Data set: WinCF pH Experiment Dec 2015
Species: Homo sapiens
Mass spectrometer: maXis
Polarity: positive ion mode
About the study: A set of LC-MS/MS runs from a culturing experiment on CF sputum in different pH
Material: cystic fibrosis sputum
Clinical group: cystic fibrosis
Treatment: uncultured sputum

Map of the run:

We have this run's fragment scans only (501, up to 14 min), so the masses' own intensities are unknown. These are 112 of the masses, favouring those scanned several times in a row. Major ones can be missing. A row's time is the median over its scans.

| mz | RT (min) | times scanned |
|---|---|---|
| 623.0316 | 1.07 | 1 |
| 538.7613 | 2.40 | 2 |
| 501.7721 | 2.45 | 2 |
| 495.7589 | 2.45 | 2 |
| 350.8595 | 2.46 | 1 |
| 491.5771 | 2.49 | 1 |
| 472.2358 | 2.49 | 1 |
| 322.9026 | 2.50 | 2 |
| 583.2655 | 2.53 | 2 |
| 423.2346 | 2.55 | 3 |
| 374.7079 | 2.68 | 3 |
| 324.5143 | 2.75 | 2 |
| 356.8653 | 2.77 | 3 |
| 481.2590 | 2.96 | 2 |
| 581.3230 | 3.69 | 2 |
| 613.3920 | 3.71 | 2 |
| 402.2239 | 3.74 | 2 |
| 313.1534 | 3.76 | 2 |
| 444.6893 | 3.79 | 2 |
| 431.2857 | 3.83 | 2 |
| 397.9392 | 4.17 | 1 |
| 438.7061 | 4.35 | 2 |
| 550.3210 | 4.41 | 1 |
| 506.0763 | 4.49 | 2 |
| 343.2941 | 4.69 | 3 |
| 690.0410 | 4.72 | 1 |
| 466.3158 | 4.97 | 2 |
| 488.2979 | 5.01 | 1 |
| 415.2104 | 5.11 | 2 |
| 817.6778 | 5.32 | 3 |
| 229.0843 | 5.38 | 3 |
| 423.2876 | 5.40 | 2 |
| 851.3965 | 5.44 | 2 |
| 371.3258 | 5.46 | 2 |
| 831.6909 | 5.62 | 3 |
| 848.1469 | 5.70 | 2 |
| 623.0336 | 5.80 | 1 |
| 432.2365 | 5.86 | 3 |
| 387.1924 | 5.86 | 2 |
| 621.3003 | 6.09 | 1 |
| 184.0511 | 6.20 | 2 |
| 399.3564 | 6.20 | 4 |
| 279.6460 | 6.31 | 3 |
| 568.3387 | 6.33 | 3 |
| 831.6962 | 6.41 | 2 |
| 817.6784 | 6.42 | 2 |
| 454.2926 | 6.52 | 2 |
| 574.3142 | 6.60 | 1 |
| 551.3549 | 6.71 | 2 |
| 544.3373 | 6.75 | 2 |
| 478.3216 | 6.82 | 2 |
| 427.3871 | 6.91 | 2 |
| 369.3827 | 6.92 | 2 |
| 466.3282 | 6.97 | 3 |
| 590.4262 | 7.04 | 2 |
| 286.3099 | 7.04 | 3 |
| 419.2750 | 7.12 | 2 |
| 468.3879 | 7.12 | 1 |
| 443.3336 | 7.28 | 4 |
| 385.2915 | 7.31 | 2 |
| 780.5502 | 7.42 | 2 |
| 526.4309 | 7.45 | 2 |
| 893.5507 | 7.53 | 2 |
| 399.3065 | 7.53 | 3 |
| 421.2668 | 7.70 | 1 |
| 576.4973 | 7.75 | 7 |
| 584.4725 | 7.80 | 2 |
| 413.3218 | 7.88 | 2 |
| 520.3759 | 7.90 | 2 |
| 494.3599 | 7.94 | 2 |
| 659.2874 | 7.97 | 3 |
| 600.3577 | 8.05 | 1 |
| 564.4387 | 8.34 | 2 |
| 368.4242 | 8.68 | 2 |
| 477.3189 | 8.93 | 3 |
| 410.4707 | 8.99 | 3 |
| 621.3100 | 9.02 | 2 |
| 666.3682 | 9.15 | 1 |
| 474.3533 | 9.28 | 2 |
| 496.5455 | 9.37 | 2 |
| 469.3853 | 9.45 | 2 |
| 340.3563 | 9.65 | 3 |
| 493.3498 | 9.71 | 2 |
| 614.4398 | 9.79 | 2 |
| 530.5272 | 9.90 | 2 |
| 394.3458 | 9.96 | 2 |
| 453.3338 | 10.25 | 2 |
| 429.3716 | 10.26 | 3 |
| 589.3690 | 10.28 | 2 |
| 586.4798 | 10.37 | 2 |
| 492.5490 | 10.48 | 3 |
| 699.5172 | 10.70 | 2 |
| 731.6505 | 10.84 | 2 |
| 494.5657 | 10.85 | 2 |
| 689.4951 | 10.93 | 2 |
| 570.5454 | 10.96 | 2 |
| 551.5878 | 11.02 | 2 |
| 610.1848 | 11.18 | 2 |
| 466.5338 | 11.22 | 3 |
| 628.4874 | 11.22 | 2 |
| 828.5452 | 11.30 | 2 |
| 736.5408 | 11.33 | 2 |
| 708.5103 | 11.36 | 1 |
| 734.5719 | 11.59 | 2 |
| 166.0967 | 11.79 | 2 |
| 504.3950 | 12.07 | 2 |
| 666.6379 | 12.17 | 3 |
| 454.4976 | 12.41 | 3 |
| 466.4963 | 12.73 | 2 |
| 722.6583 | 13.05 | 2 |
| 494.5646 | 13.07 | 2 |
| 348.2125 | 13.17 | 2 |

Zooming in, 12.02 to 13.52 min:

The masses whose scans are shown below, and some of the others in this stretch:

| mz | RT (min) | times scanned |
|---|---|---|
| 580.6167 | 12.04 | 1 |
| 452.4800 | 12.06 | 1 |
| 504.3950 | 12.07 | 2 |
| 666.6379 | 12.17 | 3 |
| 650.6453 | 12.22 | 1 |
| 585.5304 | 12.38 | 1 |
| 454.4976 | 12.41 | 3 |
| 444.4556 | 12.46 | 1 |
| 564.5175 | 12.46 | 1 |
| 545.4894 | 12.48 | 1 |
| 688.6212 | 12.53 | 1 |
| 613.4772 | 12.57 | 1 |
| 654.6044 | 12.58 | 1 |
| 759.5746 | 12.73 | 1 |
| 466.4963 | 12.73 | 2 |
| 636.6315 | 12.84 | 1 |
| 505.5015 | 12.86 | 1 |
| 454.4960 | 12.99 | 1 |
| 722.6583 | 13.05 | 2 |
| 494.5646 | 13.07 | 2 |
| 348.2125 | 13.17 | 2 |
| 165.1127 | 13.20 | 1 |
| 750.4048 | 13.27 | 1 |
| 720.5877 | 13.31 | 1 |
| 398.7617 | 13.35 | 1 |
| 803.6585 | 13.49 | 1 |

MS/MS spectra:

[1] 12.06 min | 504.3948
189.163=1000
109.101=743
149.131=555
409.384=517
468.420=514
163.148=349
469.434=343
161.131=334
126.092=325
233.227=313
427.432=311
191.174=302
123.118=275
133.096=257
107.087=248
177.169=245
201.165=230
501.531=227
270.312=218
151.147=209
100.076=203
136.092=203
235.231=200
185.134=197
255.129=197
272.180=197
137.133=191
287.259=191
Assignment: Losses from the precursor: HCl to 468.420. Fragments with one fitting formula: 163.148 C12H19+, 149.131 C11H17+, 137.133 C10H17+, 133.096 C5H13N2O2+, 126.092 C7H12NO+, 109.101 C8H13+, 100.076 C5H10NO+. No confident formula. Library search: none.

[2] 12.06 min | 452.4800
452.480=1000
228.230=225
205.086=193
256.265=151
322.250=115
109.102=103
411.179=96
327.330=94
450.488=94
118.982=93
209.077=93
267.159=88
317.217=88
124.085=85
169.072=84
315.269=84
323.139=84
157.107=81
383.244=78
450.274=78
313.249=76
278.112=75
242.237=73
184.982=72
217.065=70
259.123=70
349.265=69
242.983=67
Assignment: Best ion formula, uncertain: C30H62NO+.

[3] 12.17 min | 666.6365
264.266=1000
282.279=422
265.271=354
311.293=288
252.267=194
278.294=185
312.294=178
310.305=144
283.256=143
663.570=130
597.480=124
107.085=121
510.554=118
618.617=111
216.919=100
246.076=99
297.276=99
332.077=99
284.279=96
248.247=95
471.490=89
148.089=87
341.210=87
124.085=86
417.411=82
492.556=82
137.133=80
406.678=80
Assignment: Probably Cer 42:1;O3, C42H83NO4, as [M+H]+. Confidence 0.75.
Peak assignments: 618.617 C41H80NO2+ loss of CH4O2; 311.293 C20H39O2+; 297.276 C19H37O2+; 282.279 C18H36NO+; 264.266 C18H34N+; 252.267 C17H34N+; 137.133 C10H17+; 107.085 C8H11+

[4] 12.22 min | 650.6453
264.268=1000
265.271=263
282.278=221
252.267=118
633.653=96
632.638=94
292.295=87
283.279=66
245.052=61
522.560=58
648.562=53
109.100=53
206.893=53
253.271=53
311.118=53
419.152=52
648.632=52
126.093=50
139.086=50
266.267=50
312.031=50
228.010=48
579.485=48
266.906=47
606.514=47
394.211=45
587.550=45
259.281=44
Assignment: Likely formula C42H83NO3 ([M+H]+, ion C42H84NO3+). A better scan would help confirm this. Confidence 0.88.
Peak assignments: 522.560 C35H72NO+ loss of C7H12O2; 282.278 C18H36NO+; 264.268 C18H34N+; 252.267 C17H34N+; 109.100 C8H13+

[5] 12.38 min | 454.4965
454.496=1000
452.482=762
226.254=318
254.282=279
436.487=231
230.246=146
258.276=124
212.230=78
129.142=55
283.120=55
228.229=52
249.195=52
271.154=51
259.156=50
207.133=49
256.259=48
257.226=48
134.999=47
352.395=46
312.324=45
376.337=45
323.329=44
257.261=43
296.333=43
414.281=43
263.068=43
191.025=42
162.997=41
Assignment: Best ion formula, uncertain: C30H64NO+. Confidence 0.84.
Peak assignments: 454.496 precursor; 436.487 C30H62N+ loss of H2O; 312.324 C20H42NO+ loss of C10H22; 254.282 C17H36N+; 230.246 C14H32NO+; 226.254 C15H32N+
Ranked candidates for C30H63NO [M+H]+: N-hexadecyl-N-tetradecylhydroxylamine, CCCCCCCCCCCCCCCCN(O)CCCCCCCCCCCCCC: 0.04; N-tetradecylhexadecan-1-amine oxide, CCCCCCCCCCCCCCCC[NH+]([O-])CCCCCCCCCCCCCC: 0.04; N,N-di(pentadecyl)hydroxylamine, CCCCCCCCCCCCCCCN(O)CCCCCCCCCCCCCCC: 0.03; other: 0.89

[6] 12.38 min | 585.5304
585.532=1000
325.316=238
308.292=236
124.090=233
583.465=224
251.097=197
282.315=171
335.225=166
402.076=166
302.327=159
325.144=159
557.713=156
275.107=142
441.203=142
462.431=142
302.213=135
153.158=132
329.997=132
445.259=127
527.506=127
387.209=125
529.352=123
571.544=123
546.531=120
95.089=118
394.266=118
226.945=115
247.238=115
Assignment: Best ion formula, uncertain: C38H69N2O2+. A better scan would help confirm this. Some main peaks are unassigned, so the spectrum may be mixed.

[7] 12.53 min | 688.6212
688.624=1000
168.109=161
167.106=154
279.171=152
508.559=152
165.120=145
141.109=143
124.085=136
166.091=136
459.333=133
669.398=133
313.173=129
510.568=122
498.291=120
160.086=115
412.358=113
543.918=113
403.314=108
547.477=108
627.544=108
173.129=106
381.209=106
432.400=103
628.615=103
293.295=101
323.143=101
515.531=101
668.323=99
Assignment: Best ion formula, uncertain: C42H83NNaO4+. Another ion of the same compound would help confirm this.

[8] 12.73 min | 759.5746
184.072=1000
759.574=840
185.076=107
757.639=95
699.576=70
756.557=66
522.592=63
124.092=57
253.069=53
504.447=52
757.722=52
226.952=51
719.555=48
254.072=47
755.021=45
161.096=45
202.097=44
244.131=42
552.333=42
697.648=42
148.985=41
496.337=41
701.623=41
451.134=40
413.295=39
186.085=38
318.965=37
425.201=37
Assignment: A weak lead: SM 40:6;O2, C45H81N2O6P, [M+H-H2O]+. Confidence 0.58.
Peak assignments: 759.574 precursor; 184.072 C5H15NO4P+; 161.096 C11H13O+

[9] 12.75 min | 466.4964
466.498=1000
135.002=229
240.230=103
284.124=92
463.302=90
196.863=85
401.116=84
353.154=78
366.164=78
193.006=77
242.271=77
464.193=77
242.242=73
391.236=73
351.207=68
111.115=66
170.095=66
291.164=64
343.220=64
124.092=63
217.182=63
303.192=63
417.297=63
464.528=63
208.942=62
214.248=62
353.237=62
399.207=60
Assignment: Best ion formula, uncertain: C31H64NO+. A better scan would help confirm this.

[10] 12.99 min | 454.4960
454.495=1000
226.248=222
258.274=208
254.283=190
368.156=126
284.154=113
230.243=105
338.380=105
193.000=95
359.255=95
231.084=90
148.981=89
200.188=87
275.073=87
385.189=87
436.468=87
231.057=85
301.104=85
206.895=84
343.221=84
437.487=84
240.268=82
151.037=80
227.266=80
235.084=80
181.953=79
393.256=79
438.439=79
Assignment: Best ion formula, uncertain: C30H64NO+.

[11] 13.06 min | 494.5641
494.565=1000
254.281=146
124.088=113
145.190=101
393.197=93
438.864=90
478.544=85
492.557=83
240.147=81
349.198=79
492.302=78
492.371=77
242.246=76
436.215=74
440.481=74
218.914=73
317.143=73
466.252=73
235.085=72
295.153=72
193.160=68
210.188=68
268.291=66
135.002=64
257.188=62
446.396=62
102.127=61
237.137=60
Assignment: Best ion formula, uncertain: C34H72N+.

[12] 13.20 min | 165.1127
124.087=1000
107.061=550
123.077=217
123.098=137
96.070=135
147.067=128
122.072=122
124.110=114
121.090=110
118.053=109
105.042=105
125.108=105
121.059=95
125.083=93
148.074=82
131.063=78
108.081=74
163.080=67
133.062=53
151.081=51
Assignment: Ion formula C8H13N4+; adduct and structure open. Confidence 0.94.
Peak assignments: 125.083 C5H9N4+ loss of C3H4; 124.087 C6H10N3+ loss of C2H3N; 123.077 C6H9N3+•; 122.072 C6H8N3+ loss of C2H5N; 108.081 C7H10N+ loss of CH3N3; 107.061 C6H7N2+ loss of C2H6N2

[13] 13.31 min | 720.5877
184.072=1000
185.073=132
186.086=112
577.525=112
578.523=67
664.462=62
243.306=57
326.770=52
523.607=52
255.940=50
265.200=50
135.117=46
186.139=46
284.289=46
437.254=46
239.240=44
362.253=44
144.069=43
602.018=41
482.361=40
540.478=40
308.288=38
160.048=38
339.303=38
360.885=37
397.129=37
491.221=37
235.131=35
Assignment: [M+H]+ of PC O-32:0, C40H82NO7P (rule-based lipid annotation).
Peak assignments: 578.523 C33H73NO4P+ loss of C7H10O3; 184.072 C5H15NO4P+; 135.117 C10H15+

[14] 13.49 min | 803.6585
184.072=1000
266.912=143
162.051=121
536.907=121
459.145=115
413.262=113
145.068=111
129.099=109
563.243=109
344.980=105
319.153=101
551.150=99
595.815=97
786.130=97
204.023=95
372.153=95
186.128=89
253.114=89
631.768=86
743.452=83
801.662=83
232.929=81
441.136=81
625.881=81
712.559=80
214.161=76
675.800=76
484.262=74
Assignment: Best ion formula, uncertain: C45H92N2O7P+.

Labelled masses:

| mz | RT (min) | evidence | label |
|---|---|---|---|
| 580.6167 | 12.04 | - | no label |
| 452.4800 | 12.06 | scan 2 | tentatively C30H62NO+ |
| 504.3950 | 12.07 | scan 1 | no label |
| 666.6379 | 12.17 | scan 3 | likely Cer 42:1;O3, C42H83NO4 [M+H]+ |
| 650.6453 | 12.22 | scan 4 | probably C42H83NO3 [M+H]+ |
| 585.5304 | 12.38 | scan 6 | tentatively C38H69N2O2+ (the spectrum may be mixed) |
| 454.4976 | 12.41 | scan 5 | tentatively C30H64NO+ |
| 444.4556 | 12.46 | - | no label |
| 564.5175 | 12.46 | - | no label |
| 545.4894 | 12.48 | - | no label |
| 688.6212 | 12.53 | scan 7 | tentatively C42H83NNaO4+ |
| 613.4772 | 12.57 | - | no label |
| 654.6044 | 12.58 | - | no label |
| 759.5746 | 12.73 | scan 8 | tentatively SM 40:6;O2, C45H81N2O6P [M+H-H2O]+ |
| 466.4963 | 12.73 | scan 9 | tentatively C31H64NO+ |
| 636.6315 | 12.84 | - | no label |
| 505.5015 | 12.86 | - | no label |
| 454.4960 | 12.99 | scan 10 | tentatively C30H64NO+ |
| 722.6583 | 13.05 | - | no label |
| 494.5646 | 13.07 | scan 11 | tentatively C34H72N+ |
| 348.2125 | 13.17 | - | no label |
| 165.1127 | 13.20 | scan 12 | C8H13N4+ |
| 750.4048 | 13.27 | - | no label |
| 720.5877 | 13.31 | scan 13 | PC O-32:0, C40H82NO7P [M+H]+ |
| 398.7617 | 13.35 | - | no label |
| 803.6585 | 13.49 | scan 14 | tentatively C45H92N2O7P+ |